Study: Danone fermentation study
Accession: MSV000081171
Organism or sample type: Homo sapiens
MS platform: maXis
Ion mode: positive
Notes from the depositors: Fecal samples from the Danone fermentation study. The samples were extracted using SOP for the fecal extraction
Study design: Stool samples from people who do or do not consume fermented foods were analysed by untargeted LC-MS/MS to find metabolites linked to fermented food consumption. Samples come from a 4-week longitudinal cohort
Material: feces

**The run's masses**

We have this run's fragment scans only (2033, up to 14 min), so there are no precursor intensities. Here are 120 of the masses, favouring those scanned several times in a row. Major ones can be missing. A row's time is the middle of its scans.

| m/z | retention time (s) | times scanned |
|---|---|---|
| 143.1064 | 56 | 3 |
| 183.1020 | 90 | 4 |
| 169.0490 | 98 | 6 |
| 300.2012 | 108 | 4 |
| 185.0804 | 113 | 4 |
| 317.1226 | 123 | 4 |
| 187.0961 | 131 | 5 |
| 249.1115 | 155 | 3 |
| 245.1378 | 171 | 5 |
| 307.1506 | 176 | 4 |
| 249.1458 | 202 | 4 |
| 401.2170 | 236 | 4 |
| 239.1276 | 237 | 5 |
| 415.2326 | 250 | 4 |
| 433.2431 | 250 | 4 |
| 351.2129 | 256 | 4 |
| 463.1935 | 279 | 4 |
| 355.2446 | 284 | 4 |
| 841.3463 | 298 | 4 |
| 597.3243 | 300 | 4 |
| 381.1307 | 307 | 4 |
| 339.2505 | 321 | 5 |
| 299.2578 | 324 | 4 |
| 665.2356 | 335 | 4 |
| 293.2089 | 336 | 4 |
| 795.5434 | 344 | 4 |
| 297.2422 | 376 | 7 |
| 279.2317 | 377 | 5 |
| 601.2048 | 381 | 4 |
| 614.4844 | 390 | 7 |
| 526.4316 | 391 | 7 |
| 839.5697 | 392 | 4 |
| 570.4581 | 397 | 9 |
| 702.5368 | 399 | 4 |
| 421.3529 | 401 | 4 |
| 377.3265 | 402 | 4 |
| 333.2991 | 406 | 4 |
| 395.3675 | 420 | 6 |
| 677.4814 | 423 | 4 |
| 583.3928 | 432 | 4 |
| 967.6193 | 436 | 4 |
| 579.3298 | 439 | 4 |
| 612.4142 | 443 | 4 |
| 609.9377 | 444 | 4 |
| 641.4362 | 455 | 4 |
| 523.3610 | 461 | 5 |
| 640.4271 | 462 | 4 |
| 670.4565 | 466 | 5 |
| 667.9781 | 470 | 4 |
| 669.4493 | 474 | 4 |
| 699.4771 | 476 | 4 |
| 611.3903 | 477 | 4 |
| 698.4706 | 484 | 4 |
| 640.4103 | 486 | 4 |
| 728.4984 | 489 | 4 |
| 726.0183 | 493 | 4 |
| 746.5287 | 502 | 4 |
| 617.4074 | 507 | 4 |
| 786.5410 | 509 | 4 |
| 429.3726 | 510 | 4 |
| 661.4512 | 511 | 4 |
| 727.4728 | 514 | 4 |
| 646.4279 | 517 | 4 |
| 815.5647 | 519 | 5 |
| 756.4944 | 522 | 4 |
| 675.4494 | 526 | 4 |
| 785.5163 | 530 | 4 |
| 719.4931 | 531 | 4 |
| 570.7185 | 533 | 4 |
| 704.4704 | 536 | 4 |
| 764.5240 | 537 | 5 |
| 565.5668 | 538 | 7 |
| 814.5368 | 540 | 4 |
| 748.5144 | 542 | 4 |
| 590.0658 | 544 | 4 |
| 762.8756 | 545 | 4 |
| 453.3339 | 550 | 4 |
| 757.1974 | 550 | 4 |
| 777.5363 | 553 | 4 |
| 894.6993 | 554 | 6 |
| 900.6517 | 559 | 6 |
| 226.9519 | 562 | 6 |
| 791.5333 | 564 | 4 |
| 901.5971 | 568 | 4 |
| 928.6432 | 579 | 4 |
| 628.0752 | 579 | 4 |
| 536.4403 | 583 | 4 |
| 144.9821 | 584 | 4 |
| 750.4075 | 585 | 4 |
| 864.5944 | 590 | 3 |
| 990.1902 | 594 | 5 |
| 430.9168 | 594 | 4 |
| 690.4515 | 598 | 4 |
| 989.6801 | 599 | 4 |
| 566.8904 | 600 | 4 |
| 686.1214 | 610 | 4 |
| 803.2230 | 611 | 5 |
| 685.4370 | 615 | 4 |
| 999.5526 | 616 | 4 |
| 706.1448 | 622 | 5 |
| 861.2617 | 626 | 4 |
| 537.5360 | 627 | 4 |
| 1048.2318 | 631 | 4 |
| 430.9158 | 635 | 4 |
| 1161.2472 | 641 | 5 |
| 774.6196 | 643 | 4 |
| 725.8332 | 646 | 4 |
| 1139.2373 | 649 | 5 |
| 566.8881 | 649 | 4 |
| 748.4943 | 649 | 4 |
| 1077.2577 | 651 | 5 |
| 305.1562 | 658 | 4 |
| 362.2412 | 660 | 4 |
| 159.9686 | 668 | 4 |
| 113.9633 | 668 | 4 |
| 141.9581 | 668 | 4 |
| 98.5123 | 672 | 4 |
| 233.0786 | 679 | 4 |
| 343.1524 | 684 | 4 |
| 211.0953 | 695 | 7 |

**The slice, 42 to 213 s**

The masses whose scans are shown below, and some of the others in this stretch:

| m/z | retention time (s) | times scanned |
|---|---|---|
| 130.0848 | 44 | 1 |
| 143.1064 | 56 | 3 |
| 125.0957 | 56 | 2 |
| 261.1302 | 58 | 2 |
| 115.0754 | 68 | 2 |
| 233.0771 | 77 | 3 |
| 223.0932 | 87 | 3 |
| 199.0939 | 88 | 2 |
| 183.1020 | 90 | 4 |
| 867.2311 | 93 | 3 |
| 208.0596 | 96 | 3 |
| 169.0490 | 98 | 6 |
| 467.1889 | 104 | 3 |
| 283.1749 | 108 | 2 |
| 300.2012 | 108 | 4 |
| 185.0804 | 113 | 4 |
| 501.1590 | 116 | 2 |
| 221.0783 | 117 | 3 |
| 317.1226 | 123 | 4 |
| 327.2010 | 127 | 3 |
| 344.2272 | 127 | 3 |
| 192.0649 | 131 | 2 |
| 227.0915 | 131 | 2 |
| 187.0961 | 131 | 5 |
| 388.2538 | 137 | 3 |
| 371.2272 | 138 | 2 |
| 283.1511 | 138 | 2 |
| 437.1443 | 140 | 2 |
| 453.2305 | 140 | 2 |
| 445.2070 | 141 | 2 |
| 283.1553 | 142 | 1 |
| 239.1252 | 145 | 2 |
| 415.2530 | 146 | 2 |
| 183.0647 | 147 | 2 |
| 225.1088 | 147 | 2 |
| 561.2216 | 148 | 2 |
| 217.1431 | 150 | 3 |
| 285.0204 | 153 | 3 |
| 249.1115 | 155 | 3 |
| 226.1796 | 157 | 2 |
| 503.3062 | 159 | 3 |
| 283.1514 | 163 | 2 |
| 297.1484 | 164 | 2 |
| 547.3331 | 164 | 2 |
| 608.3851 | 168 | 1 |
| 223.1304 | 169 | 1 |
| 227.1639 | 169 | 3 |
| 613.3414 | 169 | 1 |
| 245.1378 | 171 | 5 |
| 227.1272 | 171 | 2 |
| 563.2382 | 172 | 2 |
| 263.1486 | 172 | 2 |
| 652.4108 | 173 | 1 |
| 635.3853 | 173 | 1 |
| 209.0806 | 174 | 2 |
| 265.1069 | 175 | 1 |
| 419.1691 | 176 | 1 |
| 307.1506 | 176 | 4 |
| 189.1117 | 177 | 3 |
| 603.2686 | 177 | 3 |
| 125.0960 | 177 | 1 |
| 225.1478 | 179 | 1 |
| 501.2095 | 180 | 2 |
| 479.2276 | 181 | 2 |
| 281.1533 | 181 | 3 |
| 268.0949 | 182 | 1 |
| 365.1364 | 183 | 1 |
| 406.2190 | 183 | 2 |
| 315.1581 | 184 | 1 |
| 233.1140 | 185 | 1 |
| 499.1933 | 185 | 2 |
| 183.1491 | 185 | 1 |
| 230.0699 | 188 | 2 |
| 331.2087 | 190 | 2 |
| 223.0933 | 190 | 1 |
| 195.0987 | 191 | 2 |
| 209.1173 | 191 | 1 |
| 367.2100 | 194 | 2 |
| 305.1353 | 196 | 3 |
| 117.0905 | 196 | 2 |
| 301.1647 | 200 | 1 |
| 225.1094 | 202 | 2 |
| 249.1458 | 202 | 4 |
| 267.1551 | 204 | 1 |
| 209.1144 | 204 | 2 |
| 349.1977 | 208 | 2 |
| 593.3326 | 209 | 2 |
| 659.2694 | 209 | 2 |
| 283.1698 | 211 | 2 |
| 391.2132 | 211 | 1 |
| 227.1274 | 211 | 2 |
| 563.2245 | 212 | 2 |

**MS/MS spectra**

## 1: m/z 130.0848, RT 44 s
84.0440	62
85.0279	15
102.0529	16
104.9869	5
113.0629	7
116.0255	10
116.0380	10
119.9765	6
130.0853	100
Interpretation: Neutral losses: C2H4 to 102.0529, C2H7N to 85.0279, C2H6O to 84.0440. By mass alone: 85.0279 C4H5O2+, 84.0440 C4H6NO+. Often a marker: 84.0440 (glutamate or glutamine fragment); isomers are possible. Formula: undetermined. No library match.

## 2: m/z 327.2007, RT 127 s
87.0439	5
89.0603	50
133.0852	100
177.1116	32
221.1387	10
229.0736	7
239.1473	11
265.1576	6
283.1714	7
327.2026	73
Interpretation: heptaethylene glycol, OCCOCCOCCOCCOCCOCCOCCO; C14H30O8, [M+H]+. No standard was run. Confidence 0.92.
Annotated peaks: m/z 87.0439 C4H7O2+; m/z 89.0603 C4H9O2+; m/z 133.0852 C6H13O3+; m/z 177.1116 C8H17O4+; m/z 221.1387 C10H21O5+; m/z 239.1473 C10H23O6+ (C4H8O2 lost); m/z 327.2026 precursor
Structure candidates for C14H30O8 [M+H]+, most likely first: heptaethylene glycol, OCCOCCOCCOCCOCCOCCOCCO (92%); other (8%)

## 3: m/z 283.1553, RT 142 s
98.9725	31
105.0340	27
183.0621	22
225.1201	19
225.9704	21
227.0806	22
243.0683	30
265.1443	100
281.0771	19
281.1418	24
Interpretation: Neutral losses: H2O to 265.1443. Formula: undetermined. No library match.

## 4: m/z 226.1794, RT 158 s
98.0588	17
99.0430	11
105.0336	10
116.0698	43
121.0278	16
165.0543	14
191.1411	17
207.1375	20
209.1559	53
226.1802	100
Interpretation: Tentative composition C13H24NO2+.

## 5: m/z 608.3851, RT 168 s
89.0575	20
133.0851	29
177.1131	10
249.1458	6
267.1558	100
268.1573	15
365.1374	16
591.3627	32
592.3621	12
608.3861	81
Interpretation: Ion formula C26H58NO14+; adduct and structure open. A better scan would help confirm this.

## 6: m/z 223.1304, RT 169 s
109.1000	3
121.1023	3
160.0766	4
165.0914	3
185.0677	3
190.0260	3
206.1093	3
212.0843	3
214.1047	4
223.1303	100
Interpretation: Tentative composition C11H20NaO3+. A better scan would help confirm this.

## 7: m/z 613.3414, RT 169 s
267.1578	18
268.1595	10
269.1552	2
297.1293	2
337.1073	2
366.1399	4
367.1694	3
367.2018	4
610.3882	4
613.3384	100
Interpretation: Ion formula C26H54NaO14+; adduct and structure open. This ion alone may not settle the call.

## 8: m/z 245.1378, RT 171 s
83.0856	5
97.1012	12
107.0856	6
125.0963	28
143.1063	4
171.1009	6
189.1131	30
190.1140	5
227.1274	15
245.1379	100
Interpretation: Ion formula C12H21O5+; adduct and structure open. Confidence 0.99.
Annotated peaks: m/z 83.0856 C6H11+; m/z 97.1012 C7H13+; m/z 107.0856 C8H11+; m/z 125.0963 C8H13O+; m/z 143.1063 C8H15O2+; m/z 171.1009 C9H15O3+ (C3H6O2 lost); m/z 227.1274 C12H19O4+ (H2O lost); m/z 245.1379 precursor

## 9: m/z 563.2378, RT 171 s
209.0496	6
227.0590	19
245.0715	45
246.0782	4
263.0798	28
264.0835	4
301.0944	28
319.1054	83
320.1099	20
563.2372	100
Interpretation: Best formula C32H32F2N2O5 as [M+H]+; not identified further.
Annotated peaks: m/z 263.0798 C16H11N2O2+; m/z 301.0944 C16H15NO5+•; m/z 563.2372 precursor

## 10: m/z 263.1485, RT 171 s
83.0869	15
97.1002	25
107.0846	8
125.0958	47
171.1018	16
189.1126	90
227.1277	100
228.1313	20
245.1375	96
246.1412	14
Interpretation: Probably MG 9:1;O2, C12H22O6, as [M+H]+. Confidence 0.76.
Annotated peaks: m/z 97.1002 C7H13+; m/z 107.0846 C8H11+; m/z 125.0958 C8H13O+; m/z 171.1018 C9H15O3+ (C3H8O3 lost); m/z 189.1126 C9H17O4+ (C3H6O2 lost); m/z 227.1277 C12H19O4+ (2 H2O lost); m/z 245.1375 C12H21O5+ (H2O lost)

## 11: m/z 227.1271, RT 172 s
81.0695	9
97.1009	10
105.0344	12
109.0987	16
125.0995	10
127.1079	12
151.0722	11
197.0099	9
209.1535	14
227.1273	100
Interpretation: Ion formula C12H19O4+; adduct and structure open. A better scan would help confirm this.

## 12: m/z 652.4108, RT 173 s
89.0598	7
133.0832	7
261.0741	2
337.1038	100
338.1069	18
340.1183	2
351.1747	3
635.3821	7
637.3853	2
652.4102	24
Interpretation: Tentative composition C28H62NO15+.

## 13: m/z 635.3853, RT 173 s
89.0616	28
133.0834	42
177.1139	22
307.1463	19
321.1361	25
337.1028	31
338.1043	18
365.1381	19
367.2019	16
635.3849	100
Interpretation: Ion formula C28H59O15+; adduct and structure open. A better scan would help confirm this.

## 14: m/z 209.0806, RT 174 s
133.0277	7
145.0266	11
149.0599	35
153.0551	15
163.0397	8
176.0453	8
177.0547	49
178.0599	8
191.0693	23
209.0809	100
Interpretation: C11H13O4+; most likely C11H12O4 as [M+H]+. No structure assigned. A better scan would help confirm this. Confidence 0.91.
Annotated peaks: m/z 133.0277 C8H5O2+ (C3H8O2 lost); m/z 149.0599 C9H9O2+ (C2H4O2 lost); m/z 153.0551 C8H9O3+ (C3H4O lost); m/z 163.0397 C9H7O3+ (C2H6O lost); m/z 177.0547 C10H9O3+ (CH4O lost); m/z 191.0693 C11H11O3+ (H2O lost); m/z 209.0809 precursor
Structure candidates for C11H12O4 [M+H]+, most likely first: Sinapaldehyde, COc1cc(C=CC=O)cc(OC)c1O (13%); other (87%)

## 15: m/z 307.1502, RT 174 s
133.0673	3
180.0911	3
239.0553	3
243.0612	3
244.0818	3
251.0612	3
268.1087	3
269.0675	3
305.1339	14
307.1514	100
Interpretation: Tentative composition C15H24NaO5+. A better scan would help confirm this.

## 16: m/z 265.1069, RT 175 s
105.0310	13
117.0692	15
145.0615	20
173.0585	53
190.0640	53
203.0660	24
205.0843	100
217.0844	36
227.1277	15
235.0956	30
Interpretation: Tentative composition C14H17O5+.

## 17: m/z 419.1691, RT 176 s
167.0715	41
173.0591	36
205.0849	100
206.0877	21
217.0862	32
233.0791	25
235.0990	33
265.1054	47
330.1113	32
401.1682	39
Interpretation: [M+H]+ of C22H26O8; best candidate, uncertain: syringaresinol, COc1cc(C2OCC3C(c4cc(OC)c(O)c(OC)c4)OCC23)cc(OC)c1O. Confidence 0.57.
Annotated peaks: m/z 173.0591 C11H9O2+; m/z 205.0849 C12H13O3+; m/z 217.0862 C13H13O3+; m/z 233.0791 C13H13O4+; m/z 265.1054 C14H17O5+; m/z 330.1113 C18H18O6+•
Structure candidates for C22H26O8 [M+H]+, most likely first: syringaresinol, COc1cc(C2OCC3C(c4cc(OC)c(O)c(OC)c4)OCC23)cc(OC)c1O (57%); other (43%)

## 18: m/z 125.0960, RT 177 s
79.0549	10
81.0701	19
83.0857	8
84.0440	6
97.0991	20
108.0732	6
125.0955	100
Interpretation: C8H13O+; most likely C8H12O as [M+H]+. No structure assigned. Confidence 0.70.
Annotated peaks: m/z 79.0549 C6H7+ (C2H6O lost); m/z 81.0701 C6H9+ (C2H4O lost); m/z 83.0857 C6H11+ (C2H2O lost); m/z 125.0955 precursor
Structure candidates for C8H12O [M+H]+, most likely first: 2,6-Octadienal, CC=CCCC=CC=O (15%); 2-cyclohexylideneacetaldehyde, O=CC=C1CCCCC1 (5%); other (80%)

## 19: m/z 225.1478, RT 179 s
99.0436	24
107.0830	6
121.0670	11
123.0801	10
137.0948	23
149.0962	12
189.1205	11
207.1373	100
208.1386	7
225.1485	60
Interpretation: C13H21O3+; most likely C13H20O3 as [M+H]+. No structure assigned. Confidence 0.83.
Annotated peaks: m/z 99.0436 C5H7O2+; m/z 123.0801 C8H11O+; m/z 149.0962 C10H13O+ (C3H8O2 lost); m/z 207.1373 C13H19O2+ (H2O lost); m/z 225.1485 precursor

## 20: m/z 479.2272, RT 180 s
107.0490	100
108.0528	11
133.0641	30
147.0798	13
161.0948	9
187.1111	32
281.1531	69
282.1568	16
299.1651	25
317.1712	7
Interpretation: Tentatively OCC1OC(OC(CCc2ccc(O)cc2)CC(O)CCc2ccc(O)cc2)C(O)C(O)C1O or a related isomer (C25H34O9, [M+H]+). Confidence 0.52.
Annotated peaks: m/z 107.0490 C7H7O+; m/z 133.0641 C9H9O+; m/z 147.0798 C10H11O+; m/z 187.1111 C13H15O+; m/z 281.1531 C19H21O2+; m/z 299.1651 C19H23O3+
Structure candidates for C25H34O9 [M+H]+, most likely first: OCC1OC(OC(CCc2ccc(O)cc2)CC(O)CCc2ccc(O)cc2)C(O)C(O)C1O (32%); OCC1OC(OC(CCc2ccc(O)cc2)C(O)CCCc2ccc(O)cc2)C(O)C(O)C1O (4%); other (64%)

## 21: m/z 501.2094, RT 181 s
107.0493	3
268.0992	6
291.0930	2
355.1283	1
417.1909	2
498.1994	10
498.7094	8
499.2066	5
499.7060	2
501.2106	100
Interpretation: Comes out with scan 20, and together they fit one molecule, C25H34O9, as [M+H]+ there and [M+Na]+ here. The ion is then C25H34NaO9+.

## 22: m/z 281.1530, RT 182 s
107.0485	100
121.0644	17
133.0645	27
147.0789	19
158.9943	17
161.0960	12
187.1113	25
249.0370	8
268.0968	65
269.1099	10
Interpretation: Tentative composition C19H21O2+. Confidence 0.70.
Annotated peaks: m/z 107.0485 C7H7O+; m/z 121.0644 C8H9O+; m/z 133.0645 C9H9O+; m/z 161.0960 C11H13O+; m/z 187.1113 C13H15O+ (C6H6O lost)
Structure candidates, most likely first: 4-[7-(4-hydroxyphenyl)hepta-1,6-dienyl]phenol, Oc1ccc(C=CCCCC=Cc2ccc(O)cc2)cc1 as [M+H]+ (19%); 1,7-bis(4-hydroxyphenyl)-(6E)-6-hepten-3-ol, Oc1ccc(C=CCCC(O)CCc2ccc(O)cc2)cc1 as [M+H-H2O]+ (11%); other (70%)

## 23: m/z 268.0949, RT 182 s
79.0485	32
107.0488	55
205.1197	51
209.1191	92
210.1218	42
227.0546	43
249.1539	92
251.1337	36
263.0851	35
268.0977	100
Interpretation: Tentative composition C16H14NO3+. A better scan would help confirm this.

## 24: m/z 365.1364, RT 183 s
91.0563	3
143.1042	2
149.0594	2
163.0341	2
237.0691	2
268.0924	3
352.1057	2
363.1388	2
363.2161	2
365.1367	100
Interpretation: Tentative composition C20H22NaO5+. A better scan would help confirm this.

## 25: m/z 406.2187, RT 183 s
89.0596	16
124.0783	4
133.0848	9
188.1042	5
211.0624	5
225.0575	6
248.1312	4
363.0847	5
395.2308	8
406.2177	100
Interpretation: Tentative composition C20H33NNaO6+. This ion alone may not settle the call.

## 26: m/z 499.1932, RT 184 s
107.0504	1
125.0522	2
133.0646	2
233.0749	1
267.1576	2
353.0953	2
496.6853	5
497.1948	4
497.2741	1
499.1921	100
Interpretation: Tentative composition C25H32NaO9+. This ion alone may not settle the call.

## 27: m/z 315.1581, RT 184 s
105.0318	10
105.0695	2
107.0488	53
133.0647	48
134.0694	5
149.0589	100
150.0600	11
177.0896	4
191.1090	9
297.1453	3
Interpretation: C19H23O4+; most likely C19H22O4 as [M+H]+. No structure assigned. A better scan would help confirm this. Confidence 0.82.
Annotated peaks: m/z 107.0488 C7H7O+; m/z 133.0647 C9H9O+; m/z 149.0589 C9H9O2+
Structure candidates for C19H22O4 [M+H]+, most likely first: Oc1ccc2cc1-c1cc(ccc1O)CCC(O)CC(O)CC2 (25%); other (75%)

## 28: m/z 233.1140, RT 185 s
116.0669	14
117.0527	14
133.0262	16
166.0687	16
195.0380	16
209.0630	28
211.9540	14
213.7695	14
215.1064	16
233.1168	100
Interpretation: Tentative composition C12H18NaO3+. A better scan would help confirm this.

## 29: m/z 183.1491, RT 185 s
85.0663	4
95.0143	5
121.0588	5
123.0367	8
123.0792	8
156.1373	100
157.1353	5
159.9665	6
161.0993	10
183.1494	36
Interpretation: C10H19N2O+; most likely C10H18N2O as [M+H]+. No structure assigned. Confidence 0.77.
Annotated peaks: m/z 156.1373 C9H18NO+ (HCN lost); m/z 183.1494 precursor

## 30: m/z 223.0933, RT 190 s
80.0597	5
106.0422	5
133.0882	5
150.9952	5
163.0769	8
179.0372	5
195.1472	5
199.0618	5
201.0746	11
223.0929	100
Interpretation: Tentative composition C10H16NaO4+. A better scan would help confirm this.

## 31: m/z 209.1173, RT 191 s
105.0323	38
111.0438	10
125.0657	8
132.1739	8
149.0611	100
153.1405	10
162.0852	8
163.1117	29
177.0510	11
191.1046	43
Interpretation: Ion formula C12H17O3+; adduct and structure open. A better scan would help confirm this.

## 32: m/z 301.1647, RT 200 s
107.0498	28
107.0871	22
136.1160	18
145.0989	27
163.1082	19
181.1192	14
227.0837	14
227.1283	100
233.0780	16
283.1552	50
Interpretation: Ranked ion formulas (unconfirmed): C15H25O6+ 0.66. Top candidate: [M+H]+ of C15H24O6. If C15H25O6+: fragment formulas: 283.1552 C15H23O5+, 227.1283 C12H19O4+, 107.0498 C7H7O+. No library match.

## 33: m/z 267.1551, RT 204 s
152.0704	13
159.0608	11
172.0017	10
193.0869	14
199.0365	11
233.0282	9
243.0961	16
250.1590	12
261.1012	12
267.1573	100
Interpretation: Tentative composition C13H24NaO4+. A better scan would help confirm this.

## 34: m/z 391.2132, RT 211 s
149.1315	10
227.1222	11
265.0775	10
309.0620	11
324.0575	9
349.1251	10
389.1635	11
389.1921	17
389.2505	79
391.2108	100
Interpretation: By mass alone: 149.1315 C11H17+. Formula: undetermined. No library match.

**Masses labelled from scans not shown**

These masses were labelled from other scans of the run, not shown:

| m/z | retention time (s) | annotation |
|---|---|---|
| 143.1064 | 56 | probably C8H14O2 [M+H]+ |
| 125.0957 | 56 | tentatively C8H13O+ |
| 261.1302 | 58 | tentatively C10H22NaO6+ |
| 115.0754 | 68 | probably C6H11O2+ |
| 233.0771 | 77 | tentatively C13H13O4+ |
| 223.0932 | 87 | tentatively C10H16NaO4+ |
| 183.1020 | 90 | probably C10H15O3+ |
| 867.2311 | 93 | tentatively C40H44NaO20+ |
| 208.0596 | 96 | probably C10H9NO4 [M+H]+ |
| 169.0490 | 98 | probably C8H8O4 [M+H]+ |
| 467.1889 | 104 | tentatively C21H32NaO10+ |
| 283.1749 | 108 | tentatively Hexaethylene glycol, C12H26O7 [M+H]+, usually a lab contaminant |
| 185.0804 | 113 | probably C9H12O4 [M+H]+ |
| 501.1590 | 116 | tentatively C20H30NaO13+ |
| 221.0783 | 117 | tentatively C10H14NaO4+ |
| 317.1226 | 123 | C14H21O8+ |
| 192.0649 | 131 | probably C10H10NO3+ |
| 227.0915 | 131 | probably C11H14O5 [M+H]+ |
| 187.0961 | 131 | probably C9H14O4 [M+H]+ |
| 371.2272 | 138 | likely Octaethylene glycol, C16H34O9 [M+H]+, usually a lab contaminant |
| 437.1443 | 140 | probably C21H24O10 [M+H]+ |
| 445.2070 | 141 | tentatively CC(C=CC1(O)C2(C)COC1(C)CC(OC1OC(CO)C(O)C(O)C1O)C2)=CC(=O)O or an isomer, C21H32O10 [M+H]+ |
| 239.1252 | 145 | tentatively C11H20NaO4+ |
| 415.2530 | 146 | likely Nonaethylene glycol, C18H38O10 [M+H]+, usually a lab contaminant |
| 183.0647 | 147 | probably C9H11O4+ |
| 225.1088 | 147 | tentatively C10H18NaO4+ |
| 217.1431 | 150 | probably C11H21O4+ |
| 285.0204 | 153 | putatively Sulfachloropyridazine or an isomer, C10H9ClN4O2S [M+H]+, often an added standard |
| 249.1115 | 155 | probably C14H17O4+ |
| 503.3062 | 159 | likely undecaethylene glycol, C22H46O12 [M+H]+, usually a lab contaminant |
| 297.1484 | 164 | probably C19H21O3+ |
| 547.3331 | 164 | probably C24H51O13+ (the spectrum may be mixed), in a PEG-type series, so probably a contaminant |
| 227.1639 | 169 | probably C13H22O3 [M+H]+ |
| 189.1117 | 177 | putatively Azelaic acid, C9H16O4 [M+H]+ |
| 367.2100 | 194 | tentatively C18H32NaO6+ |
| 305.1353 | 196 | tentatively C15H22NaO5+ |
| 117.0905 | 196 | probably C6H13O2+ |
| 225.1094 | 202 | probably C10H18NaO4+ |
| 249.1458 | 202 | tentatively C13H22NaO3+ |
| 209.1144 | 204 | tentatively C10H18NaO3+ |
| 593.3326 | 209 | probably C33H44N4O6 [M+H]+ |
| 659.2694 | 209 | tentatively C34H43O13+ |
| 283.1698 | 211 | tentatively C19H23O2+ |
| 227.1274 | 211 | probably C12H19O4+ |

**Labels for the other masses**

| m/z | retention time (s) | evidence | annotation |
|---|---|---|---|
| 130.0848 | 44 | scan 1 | unknown |
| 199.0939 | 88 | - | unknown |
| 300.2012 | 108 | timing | probably [M+NH4]+ of the molecule that gives 283.1749 (tentatively Hexaethylene glycol), usually a lab contaminant |
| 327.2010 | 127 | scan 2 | heptaethylene glycol, C14H30O8 [M+H]+, usually a lab contaminant |
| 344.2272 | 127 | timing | probably [M+NH4]+ of the molecule that gives 327.2010 (heptaethylene glycol), usually a lab contaminant |
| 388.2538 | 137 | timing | probably [M+NH4]+ of the molecule that gives 371.2272 (likely Octaethylene glycol), usually a lab contaminant |
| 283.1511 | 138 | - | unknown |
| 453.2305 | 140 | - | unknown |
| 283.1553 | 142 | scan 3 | unknown |
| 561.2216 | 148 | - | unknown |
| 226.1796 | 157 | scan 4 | tentatively C13H24NO2+ |
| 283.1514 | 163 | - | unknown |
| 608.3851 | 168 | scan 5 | probably C26H58NO14+ |
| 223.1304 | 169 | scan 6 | tentatively C11H20NaO3+ |
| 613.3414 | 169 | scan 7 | probably C26H54NaO14+ |
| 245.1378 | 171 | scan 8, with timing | probably [M+H-H2O]+ of the molecule that gives 263.1486 (likely MG 9:1;O2) |
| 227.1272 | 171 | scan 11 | probably C12H19O4+ |
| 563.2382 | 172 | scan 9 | probably C32H32F2N2O5 [M+H]+ |
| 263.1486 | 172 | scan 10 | likely MG 9:1;O2, C12H22O6 [M+H]+ |
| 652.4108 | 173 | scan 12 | tentatively C28H62NO15+ |
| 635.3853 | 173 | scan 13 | probably C28H59O15+, in a PEG-type series, so probably a contaminant |
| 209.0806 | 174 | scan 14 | probably C11H12O4 [M+H]+ |
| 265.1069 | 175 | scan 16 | tentatively C14H17O5+ |
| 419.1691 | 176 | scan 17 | tentatively syringaresinol, C22H26O8 [M+H]+ |
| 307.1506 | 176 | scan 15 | tentatively C15H24NaO5+ |
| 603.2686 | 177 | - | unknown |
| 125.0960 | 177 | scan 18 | probably C8H12O [M+H]+ |
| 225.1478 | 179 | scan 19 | probably C13H20O3 [M+H]+ |
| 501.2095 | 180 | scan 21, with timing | probably [M+Na]+ of the molecule that gives 479.2276 (C25H34O9) |
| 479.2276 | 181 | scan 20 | tentatively OCC1OC(OC(CCc2ccc(O)cc2)CC(O)CCc2ccc(O)cc2)C(O)C(O)C1O or an isomer, C25H34O9 [M+H]+ |
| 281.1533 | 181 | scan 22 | tentatively C19H21O2+ |
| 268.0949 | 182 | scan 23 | tentatively C16H14NO3+ |
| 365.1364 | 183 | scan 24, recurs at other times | tentatively C20H22NaO5+ (perhaps background, or a peak's tail) |
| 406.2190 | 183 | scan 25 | tentatively C20H33NNaO6+ |
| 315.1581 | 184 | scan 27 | probably C19H22O4 [M+H]+ |
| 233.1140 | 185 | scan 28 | tentatively C12H18NaO3+ |
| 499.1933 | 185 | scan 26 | tentatively C25H32NaO9+ |
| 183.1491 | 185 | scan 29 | probably C10H18N2O [M+H]+ |
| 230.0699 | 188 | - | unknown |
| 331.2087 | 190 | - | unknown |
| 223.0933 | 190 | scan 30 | tentatively C10H16NaO4+ |
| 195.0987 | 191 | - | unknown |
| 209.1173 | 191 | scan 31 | probably C12H17O3+ |
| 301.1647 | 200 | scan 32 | unknown |
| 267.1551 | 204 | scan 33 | tentatively C13H24NaO4+ |
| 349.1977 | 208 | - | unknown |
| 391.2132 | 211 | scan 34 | unknown |
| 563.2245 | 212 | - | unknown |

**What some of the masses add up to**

- At 108 s, 2 masses probably come from one molecule, tentatively Hexaethylene glycol (C12H26O7), usually a lab contaminant: 283.1749 [M+H]+ and 300.2012 [M+NH4]+.
- At 127 s, 2 masses probably come from one molecule, heptaethylene glycol (C14H30O8), usually a lab contaminant: 327.2010 [M+H]+ and 344.2272 [M+NH4]+.
- At 138 s, 2 masses probably come from one molecule, likely Octaethylene glycol (C16H34O9), usually a lab contaminant: 371.2272 [M+H]+ and 388.2538 [M+NH4]+.
- At 172 s, 2 masses probably come from one molecule, likely MG 9:1;O2 (C12H22O6): 263.1486 [M+H]+ and 245.1378 [M+H-H2O]+.
- At 181 s, 2 masses probably come from one molecule, tentatively OCC1OC(OC(CCc2ccc(O)cc2)CC(O)CCc2ccc(O)cc2)C(O)C(O)C1O or an isomer (C25H34O9): 479.2276 [M+H]+ and 501.2095 [M+Na]+.